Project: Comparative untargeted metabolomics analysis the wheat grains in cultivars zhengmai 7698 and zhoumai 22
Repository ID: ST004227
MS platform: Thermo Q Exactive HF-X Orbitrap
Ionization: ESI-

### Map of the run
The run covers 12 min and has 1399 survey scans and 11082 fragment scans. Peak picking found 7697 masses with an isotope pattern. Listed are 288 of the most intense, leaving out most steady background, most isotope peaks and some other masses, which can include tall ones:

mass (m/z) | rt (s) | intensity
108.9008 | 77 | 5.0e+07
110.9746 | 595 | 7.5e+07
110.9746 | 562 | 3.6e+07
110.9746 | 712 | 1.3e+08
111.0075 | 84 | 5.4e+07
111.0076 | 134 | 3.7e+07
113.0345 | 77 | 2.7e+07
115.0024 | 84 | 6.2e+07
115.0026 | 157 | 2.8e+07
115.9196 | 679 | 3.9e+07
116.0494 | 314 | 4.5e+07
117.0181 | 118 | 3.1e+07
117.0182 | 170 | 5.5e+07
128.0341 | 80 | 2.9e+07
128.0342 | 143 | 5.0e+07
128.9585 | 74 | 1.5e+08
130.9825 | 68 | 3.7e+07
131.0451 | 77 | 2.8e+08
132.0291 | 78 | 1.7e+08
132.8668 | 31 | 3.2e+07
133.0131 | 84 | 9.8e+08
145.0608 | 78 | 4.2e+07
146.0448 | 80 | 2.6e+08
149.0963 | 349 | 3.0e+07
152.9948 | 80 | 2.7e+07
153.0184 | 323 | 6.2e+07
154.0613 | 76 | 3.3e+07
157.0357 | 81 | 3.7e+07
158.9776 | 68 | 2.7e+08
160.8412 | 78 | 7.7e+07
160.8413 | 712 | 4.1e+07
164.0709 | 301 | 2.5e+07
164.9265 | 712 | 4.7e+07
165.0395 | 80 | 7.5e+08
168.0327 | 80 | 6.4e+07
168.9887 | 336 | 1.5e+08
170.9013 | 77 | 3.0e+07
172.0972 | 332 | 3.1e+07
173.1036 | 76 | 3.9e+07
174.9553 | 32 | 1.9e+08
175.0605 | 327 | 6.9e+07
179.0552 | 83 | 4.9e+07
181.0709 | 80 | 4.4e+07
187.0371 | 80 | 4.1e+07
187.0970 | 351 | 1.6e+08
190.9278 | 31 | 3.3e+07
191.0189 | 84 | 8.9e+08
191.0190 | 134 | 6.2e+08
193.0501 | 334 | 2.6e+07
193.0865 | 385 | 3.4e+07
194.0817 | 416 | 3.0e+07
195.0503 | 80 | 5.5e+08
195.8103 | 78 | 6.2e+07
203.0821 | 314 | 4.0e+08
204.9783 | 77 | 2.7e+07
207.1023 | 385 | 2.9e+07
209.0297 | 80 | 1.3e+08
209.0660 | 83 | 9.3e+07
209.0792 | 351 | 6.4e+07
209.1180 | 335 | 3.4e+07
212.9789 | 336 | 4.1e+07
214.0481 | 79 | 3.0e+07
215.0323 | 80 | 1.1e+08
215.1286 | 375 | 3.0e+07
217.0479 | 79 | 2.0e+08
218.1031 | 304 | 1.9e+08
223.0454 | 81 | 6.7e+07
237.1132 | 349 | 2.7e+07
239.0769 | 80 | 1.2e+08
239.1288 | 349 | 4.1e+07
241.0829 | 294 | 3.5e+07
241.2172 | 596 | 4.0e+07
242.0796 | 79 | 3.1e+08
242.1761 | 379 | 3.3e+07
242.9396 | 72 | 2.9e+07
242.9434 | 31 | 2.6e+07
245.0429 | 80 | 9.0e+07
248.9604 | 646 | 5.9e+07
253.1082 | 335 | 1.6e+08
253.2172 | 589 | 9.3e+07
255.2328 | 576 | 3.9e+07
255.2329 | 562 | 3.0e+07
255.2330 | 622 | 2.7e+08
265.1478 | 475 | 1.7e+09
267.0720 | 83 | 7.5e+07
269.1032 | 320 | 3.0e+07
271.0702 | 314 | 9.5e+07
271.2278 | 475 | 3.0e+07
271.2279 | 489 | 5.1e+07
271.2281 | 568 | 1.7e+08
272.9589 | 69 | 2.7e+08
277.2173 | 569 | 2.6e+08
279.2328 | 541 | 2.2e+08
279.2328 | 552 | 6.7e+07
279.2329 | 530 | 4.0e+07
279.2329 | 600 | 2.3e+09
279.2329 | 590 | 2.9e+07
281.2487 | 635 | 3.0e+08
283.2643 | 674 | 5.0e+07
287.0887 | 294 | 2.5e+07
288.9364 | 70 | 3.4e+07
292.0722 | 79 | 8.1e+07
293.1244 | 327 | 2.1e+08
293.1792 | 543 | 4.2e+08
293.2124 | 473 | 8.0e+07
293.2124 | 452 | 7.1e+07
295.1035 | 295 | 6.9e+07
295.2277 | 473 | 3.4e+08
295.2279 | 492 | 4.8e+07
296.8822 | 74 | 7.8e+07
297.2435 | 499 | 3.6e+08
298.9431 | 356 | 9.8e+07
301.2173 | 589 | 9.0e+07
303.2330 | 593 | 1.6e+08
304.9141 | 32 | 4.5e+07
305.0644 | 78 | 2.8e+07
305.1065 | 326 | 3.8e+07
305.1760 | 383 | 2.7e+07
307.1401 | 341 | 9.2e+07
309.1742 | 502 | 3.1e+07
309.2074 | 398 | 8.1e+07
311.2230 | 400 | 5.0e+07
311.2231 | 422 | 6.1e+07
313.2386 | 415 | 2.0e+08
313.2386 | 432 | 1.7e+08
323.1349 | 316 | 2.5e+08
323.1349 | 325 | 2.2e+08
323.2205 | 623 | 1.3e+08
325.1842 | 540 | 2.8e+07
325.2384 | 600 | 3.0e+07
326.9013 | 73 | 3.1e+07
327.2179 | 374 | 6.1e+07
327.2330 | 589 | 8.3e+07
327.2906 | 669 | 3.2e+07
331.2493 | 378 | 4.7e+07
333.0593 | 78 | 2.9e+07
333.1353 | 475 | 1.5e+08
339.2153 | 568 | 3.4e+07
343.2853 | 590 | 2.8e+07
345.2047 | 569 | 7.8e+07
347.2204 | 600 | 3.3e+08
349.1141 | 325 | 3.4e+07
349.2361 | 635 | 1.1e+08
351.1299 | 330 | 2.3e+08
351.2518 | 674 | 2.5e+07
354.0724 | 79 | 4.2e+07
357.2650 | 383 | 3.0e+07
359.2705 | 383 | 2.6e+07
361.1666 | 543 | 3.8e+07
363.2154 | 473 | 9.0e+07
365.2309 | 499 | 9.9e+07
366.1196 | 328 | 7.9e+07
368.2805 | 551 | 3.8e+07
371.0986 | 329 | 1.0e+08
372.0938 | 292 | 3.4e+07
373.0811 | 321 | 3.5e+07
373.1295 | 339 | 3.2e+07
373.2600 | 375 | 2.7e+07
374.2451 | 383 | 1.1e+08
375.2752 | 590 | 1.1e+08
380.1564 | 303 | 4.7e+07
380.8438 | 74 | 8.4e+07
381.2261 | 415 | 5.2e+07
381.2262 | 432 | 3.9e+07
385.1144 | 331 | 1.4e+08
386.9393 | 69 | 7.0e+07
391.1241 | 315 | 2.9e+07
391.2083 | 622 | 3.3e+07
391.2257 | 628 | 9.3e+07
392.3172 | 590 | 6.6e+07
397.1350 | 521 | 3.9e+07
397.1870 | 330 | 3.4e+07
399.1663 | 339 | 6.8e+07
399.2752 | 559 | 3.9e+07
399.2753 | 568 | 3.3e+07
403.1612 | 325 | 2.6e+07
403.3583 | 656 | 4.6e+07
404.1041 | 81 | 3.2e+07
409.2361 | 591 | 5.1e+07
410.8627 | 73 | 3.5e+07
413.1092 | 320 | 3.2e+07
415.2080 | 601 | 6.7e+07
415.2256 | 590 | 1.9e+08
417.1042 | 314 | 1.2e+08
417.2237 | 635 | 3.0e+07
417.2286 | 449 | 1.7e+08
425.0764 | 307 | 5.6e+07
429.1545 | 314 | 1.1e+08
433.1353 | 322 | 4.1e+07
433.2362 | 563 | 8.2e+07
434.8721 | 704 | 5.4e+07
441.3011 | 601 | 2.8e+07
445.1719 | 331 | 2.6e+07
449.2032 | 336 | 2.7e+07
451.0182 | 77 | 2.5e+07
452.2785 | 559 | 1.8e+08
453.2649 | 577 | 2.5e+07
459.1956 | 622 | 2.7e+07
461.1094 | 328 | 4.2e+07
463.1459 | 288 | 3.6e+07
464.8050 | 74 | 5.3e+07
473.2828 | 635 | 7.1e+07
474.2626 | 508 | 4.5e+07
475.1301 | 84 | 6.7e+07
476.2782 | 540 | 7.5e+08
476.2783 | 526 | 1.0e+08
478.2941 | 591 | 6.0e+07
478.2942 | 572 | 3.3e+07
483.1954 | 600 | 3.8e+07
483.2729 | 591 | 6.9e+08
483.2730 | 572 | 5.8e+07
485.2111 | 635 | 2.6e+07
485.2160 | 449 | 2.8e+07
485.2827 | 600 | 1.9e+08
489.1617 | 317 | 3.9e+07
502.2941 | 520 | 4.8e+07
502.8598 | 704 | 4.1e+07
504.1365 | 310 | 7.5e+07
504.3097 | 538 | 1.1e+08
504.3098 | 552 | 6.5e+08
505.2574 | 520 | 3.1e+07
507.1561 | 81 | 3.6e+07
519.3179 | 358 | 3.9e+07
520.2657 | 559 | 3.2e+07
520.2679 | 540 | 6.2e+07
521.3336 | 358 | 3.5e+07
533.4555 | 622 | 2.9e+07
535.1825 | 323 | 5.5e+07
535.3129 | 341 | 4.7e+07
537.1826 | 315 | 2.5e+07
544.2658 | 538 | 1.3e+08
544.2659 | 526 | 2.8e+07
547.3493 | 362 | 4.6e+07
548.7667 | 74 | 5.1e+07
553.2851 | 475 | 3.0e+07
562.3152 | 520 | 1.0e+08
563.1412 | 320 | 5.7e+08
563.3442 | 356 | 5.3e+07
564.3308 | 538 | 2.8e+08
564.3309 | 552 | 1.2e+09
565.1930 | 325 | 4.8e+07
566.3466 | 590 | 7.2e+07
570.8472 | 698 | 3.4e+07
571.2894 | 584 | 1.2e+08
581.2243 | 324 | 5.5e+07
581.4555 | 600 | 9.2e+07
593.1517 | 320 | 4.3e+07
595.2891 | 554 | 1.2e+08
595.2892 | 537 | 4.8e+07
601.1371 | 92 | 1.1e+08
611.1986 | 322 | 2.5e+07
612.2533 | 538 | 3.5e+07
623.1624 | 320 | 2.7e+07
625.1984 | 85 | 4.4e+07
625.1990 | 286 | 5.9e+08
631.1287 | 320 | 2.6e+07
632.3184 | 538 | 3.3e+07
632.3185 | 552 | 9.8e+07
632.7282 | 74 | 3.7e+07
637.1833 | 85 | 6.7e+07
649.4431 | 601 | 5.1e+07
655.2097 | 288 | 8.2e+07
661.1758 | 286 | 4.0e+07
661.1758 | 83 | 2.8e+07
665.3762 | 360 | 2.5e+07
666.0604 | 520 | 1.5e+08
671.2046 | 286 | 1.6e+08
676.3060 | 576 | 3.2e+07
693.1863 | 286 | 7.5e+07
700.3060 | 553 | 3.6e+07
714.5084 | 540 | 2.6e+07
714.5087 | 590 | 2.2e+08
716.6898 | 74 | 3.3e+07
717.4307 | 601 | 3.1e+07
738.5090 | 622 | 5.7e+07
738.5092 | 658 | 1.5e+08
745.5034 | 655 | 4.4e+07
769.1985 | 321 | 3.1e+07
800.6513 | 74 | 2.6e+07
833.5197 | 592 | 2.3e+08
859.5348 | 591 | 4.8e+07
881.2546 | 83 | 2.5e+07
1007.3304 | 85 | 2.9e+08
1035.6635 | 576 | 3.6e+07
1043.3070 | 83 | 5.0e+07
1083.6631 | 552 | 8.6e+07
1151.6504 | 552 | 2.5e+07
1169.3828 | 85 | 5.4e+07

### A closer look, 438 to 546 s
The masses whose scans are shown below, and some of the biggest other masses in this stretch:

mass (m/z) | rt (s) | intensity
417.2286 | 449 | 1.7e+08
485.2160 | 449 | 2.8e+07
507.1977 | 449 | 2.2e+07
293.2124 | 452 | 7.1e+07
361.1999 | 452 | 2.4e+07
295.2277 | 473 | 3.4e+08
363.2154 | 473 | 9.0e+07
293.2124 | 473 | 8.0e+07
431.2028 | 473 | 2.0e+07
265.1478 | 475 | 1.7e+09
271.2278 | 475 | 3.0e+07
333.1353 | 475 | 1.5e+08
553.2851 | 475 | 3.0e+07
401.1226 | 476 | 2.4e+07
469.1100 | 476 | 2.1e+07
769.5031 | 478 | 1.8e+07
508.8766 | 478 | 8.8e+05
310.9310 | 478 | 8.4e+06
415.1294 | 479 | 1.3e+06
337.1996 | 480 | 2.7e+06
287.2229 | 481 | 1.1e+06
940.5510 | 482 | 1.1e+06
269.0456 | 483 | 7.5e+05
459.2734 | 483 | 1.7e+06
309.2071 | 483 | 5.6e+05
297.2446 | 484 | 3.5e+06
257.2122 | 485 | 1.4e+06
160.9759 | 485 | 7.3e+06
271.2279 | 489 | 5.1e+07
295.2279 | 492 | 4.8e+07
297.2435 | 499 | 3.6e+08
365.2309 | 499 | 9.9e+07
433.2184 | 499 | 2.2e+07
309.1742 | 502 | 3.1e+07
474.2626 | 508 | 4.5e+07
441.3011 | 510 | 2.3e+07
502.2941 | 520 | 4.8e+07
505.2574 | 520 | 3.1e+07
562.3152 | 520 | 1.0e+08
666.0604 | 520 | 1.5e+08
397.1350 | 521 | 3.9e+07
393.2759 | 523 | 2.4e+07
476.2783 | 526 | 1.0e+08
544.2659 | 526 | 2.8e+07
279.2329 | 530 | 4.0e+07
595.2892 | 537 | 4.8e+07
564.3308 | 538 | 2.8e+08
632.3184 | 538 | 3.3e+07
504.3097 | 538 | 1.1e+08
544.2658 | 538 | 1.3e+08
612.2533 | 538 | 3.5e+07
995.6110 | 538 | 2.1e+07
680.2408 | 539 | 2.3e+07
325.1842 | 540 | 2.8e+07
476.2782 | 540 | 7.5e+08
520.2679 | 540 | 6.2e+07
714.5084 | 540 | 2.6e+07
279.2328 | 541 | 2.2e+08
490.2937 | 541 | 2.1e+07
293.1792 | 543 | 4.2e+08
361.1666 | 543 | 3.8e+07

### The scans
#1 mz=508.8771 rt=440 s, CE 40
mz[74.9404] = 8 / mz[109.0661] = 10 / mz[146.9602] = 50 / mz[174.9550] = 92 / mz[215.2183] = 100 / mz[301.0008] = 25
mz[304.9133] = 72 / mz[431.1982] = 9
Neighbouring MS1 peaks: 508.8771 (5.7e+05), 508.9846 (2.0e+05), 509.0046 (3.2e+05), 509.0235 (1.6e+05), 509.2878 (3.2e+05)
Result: Likely inorganic or metal-containing ion. (p = 0.80) The spectrum may be mixed.

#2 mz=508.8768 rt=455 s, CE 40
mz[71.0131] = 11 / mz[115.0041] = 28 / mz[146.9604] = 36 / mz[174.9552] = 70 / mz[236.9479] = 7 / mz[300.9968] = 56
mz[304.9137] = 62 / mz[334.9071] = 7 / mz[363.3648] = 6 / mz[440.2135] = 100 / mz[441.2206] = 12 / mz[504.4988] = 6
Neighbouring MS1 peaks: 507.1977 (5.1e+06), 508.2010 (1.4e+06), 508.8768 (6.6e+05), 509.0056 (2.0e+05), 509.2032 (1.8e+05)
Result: Likely inorganic or metal-containing ion. A better scan would help confirm this. (p = 0.78) The spectrum may be mixed.

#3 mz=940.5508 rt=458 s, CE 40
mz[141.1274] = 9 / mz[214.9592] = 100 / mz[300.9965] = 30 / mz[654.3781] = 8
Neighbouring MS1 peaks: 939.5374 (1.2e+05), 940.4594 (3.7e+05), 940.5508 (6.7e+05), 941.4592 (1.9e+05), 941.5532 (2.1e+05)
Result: Ion formula probably C47H82F3NO12P-. This ion alone may not settle the call. (p = 0.68).
Fragment ions: 141.1274 C9H17O-; 214.9592 C3H4O9P-

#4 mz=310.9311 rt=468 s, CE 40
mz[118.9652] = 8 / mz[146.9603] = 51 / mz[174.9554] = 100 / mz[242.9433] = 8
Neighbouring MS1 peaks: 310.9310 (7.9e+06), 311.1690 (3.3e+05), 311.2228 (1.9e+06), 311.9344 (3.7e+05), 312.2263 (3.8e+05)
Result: Likely inorganic or metal-containing ion. (p = 0.80)

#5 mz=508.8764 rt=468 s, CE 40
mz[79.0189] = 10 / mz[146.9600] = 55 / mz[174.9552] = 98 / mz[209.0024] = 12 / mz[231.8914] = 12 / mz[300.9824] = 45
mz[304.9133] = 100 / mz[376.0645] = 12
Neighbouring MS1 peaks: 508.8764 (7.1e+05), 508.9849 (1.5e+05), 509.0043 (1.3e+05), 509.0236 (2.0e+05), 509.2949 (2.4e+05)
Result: Likely inorganic or metal-containing ion. (p = 0.80) The spectrum may be mixed.

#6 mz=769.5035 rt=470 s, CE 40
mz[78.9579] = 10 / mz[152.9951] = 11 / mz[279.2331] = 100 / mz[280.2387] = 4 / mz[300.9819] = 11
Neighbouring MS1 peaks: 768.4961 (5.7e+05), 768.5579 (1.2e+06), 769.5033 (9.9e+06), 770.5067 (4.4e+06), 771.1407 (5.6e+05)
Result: Level 3: PG 18:2_18:2 | C42H75O10P | [M-H]-. Chain lengths come from the fragments; sn-positions and double-bond positions are open.
Fragment ions: 78.9579 O3P-; 152.9951 C3H6O5P-

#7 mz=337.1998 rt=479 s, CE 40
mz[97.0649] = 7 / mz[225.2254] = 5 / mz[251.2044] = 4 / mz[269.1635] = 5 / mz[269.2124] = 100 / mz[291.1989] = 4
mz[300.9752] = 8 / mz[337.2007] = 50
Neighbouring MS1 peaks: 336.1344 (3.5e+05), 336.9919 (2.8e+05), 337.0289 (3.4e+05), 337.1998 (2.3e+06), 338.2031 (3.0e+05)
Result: Ion formula probably C17H30NaO5-. This ion alone may not settle the call.

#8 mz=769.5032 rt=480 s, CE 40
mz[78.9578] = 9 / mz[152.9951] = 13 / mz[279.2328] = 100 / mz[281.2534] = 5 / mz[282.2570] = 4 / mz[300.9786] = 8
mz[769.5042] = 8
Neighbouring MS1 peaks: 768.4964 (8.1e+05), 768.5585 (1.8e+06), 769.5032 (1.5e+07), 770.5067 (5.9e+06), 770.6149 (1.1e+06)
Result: The fragments point to phosphatidylglycerol (or its isomer BMP): PG 18:2_18:2, C42H75O10P, [M-H]-. Double-bond positions are not determined.
Fragment ions: 78.9578 O3P-; 152.9951 C3H6O5P-; 769.5042 C42H74O10P- precursor

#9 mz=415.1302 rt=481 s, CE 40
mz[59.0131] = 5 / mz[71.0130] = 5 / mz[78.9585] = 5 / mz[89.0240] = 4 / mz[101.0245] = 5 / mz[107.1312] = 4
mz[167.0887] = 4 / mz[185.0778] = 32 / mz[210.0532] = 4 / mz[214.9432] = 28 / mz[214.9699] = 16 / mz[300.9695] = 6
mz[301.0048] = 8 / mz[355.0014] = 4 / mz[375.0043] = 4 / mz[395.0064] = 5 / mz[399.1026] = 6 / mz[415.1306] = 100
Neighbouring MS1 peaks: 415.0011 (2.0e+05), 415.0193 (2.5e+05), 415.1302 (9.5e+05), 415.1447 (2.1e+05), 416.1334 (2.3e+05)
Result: No annotation.

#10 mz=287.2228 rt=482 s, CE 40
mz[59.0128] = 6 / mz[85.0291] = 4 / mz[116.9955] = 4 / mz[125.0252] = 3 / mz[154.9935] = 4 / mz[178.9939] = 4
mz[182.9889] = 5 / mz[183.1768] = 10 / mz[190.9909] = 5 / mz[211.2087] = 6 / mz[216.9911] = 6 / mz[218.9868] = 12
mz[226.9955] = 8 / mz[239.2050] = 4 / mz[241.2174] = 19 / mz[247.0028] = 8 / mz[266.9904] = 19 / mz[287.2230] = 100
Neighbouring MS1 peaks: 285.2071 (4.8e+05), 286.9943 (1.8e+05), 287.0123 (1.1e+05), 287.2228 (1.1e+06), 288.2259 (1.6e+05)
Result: Unassigned.

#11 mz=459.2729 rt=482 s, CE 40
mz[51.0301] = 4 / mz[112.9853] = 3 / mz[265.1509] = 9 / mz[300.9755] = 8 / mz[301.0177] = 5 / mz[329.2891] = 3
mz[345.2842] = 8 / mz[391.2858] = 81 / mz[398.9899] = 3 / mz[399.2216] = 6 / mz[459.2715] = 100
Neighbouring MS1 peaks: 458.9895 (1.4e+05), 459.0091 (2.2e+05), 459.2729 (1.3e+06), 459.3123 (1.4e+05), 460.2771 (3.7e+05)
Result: Ion formula probably C25H40NaO6-. This ion alone may not settle the call.

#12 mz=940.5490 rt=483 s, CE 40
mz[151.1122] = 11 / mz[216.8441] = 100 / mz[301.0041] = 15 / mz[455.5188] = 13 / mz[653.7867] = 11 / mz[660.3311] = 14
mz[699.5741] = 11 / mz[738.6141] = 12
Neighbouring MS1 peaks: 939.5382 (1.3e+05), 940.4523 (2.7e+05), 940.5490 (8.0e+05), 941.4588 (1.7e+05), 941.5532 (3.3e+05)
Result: Ion formula probably C47H82F3NO12P-. This ion alone may not settle the call. Some main peaks are unassigned, so the spectrum may be mixed.

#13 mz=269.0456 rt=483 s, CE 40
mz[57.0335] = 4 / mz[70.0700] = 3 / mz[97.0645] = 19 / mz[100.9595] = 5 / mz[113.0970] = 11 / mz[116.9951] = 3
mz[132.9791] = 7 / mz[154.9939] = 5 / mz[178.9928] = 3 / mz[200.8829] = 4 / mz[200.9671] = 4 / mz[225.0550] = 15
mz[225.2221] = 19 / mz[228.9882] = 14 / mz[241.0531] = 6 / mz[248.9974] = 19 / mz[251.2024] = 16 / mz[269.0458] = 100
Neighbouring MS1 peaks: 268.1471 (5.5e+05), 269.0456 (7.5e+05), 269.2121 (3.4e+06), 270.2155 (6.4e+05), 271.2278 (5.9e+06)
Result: Ion formula probably C15H9O5-. The spectrum may be mixed.

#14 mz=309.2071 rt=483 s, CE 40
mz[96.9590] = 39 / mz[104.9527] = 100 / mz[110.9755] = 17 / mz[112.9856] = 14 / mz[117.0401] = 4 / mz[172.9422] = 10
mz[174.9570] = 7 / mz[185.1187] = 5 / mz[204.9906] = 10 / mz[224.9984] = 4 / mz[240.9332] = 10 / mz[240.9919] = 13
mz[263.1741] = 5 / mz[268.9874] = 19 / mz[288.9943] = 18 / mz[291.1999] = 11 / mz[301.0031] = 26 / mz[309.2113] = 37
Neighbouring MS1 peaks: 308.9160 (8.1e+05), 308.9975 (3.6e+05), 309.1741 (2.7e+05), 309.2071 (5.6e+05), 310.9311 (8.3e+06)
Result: Ion formula probably C18H29O4-. The call may need more than this one scan. Some main peaks are unassigned, so the spectrum may be mixed. The spectrum may be mixed.

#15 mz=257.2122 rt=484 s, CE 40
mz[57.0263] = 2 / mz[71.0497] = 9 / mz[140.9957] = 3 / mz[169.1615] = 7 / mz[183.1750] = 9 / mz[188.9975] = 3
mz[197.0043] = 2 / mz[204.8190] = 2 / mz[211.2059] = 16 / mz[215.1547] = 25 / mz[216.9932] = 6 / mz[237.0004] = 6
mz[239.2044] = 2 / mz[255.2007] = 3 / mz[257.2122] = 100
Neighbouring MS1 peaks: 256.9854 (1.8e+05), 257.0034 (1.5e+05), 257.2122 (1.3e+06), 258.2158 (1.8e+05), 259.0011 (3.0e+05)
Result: Ion formula C15H29O3-; adduct and structure open.

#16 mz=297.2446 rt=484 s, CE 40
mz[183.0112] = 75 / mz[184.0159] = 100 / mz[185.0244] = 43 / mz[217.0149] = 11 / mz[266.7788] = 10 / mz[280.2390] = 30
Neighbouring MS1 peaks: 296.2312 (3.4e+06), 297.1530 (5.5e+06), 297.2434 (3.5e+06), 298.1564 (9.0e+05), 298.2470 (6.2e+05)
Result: Ion formula probably C18H33O3-. Some main peaks are unassigned, so the spectrum may be mixed. The spectrum may be mixed.

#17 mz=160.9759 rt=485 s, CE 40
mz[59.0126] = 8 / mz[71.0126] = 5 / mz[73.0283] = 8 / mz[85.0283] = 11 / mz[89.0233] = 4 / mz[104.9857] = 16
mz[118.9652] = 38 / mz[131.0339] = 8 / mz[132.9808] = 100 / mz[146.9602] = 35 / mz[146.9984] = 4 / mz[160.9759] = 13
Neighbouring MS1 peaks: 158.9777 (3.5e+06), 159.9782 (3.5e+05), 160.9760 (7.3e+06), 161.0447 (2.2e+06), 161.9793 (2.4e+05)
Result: Mass differences fit CO to 132.9808, C2H2O to 118.9652.

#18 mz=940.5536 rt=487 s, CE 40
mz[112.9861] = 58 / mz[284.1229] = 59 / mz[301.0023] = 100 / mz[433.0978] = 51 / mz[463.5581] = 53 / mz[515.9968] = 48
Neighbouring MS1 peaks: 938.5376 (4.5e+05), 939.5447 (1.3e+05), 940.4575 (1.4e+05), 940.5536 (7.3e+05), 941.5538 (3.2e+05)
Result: Ion formula probably C47H82F3NO12P-. This ion alone may not settle the call.

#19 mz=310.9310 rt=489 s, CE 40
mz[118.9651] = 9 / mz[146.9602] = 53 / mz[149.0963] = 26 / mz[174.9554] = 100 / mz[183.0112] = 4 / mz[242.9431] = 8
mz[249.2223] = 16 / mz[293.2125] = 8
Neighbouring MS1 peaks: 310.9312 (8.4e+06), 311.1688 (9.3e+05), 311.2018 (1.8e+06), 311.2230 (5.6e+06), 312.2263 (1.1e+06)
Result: Likely inorganic or metal-containing ion. (p = 0.80) The spectrum may be mixed.

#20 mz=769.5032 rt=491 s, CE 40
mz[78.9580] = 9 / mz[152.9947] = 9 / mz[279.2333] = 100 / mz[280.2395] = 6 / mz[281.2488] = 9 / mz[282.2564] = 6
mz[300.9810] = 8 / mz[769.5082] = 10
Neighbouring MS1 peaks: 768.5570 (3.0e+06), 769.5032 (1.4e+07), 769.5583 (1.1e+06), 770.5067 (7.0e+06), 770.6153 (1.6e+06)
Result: Ion formula C42H74O10P-; adduct and structure open. A better scan would help confirm this.

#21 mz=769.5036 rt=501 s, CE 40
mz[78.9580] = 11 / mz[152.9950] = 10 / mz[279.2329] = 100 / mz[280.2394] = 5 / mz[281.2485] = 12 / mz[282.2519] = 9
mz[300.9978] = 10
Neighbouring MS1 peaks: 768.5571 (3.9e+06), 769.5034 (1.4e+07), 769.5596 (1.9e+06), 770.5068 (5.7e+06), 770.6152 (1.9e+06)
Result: Level 3: PG 18:2_18:2 | C42H75O10P | [M-H]-. Chain lengths come from the fragments; sn-positions and double-bond positions are open.
Fragment ions: 78.9580 O3P-; 152.9950 C3H6O5P-

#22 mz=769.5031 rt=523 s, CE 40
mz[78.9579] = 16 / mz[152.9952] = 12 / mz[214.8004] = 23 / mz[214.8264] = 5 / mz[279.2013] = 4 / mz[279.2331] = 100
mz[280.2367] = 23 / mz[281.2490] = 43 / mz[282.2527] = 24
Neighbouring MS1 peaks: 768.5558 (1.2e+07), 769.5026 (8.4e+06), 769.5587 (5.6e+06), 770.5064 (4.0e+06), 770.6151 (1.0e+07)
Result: Fragments are those of a phosphatidylglycerol (or its isomer BMP). Mass fits PG 18:2_18:2, C42H75O10P, as [M-H]-. Chain lengths come from the fragments; sn-positions and double-bond positions are open.
Fragment ions: 78.9579 O3P-; 152.9952 C3H6O5P-

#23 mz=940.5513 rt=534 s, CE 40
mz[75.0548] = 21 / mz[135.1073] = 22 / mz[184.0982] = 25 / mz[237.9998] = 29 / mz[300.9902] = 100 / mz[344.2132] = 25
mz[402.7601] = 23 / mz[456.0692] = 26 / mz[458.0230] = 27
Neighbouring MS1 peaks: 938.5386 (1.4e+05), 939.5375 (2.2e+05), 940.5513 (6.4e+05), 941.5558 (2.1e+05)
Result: Ion formula probably C47H82F3NO12P-. This ion alone may not settle the call. (p = 0.84).
Fragment ions: 184.0982 C6H15FNO4-

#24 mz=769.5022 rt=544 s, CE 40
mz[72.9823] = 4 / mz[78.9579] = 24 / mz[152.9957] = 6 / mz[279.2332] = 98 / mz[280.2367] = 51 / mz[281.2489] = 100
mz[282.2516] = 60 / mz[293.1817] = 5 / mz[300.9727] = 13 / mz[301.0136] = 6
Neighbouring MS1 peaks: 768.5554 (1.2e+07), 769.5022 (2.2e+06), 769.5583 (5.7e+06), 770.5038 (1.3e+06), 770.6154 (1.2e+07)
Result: Ion formula C42H74O10P-; adduct and structure open. A better scan would help confirm this. The spectrum may be mixed.

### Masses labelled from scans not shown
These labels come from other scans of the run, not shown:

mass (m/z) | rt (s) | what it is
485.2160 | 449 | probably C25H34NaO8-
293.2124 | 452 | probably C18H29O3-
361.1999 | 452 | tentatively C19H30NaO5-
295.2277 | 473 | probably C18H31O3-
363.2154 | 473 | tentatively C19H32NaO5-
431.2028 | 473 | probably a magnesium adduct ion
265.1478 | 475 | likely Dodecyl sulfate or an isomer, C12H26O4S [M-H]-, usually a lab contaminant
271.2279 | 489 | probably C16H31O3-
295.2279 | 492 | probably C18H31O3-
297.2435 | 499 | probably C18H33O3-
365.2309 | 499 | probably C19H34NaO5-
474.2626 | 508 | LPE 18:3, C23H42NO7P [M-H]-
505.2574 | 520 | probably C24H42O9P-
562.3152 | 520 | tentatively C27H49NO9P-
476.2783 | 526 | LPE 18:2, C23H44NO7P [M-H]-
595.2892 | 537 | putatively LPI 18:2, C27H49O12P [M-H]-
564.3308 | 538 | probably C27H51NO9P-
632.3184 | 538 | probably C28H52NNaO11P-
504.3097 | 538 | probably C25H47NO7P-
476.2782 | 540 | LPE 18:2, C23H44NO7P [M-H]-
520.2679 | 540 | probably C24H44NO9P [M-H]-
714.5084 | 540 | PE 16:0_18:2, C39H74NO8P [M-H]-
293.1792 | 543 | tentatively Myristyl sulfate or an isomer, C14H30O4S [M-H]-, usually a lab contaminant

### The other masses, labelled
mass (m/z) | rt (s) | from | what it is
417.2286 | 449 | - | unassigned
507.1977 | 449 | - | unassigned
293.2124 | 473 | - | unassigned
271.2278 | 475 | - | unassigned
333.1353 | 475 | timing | probably [M-H+HCOONa]- of the molecule that gives 265.1478 (likely Dodecyl sulfate or an isomer), usually a lab contaminant
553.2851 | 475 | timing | probably [2M+Na-2H]- of the molecule that gives 265.1478 (likely Dodecyl sulfate or an isomer), usually a lab contaminant
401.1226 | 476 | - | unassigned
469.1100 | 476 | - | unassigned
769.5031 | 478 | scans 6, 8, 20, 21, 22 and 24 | PG 18:2_18:2 or its isomer BMP, C42H75O10P [M-H]-
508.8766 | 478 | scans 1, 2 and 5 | probably an inorganic or metal-containing ion
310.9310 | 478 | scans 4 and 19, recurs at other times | probably an inorganic or metal-containing ion (perhaps background, or a peak's tail)
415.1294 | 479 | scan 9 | unassigned
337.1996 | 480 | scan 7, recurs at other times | tentatively C17H30NaO5- (perhaps background, or a peak's tail)
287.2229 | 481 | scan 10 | unassigned
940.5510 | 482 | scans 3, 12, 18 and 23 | tentatively C47H82F3NO12P-
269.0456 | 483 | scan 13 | tentatively C15H9O5- (the spectrum may be mixed)
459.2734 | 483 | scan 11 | tentatively C25H40NaO6-
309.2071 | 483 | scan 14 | tentatively C18H29O4- (the spectrum may be mixed)
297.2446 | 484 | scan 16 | tentatively C18H33O3- (the spectrum may be mixed)
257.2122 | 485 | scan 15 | probably C15H29O3-
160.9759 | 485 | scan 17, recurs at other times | unassigned (perhaps background, or a peak's tail)
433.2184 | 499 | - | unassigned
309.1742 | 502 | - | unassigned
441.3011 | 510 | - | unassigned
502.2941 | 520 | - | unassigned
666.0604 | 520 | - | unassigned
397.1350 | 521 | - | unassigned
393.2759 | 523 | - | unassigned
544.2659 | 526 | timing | probably [M-H+HCOONa]- of the molecule that gives 476.2783 (LPE 18:2)
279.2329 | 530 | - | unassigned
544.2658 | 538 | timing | probably [M-H+HCOONa]- of the molecule that gives 476.2782 (LPE 18:2)
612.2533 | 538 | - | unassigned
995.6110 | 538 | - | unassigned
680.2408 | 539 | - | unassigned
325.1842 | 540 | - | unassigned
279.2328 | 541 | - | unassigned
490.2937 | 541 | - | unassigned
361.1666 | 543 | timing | probably [M-H+HCOONa]- of the molecule that gives 293.1792 (tentatively Myristyl sulfate or an isomer), usually a lab contaminant

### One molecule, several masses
- At 475 s, 3 masses probably come from one molecule, likely Dodecyl sulfate or an isomer (C12H26O4S), usually a lab contaminant: 265.1478 [M-H]-, 333.1353 [M-H+HCOONa]- and 553.2851 [2M+Na-2H]-.
- At 526 s, 2 masses probably come from one molecule, LPE 18:2 (C23H44NO7P): 476.2783 [M-H]- and 544.2659 [M-H+HCOONa]-.
- At 540 s, 2 masses probably come from one molecule, LPE 18:2 (C23H44NO7P): 476.2782 [M-H]- and 544.2658 [M-H+HCOONa]-.
- At 543 s, 2 masses probably come from one molecule, tentatively Myristyl sulfate or an isomer (C14H30O4S), usually a lab contaminant: 293.1792 [M-H]- and 361.1666 [M-H+HCOONa]-.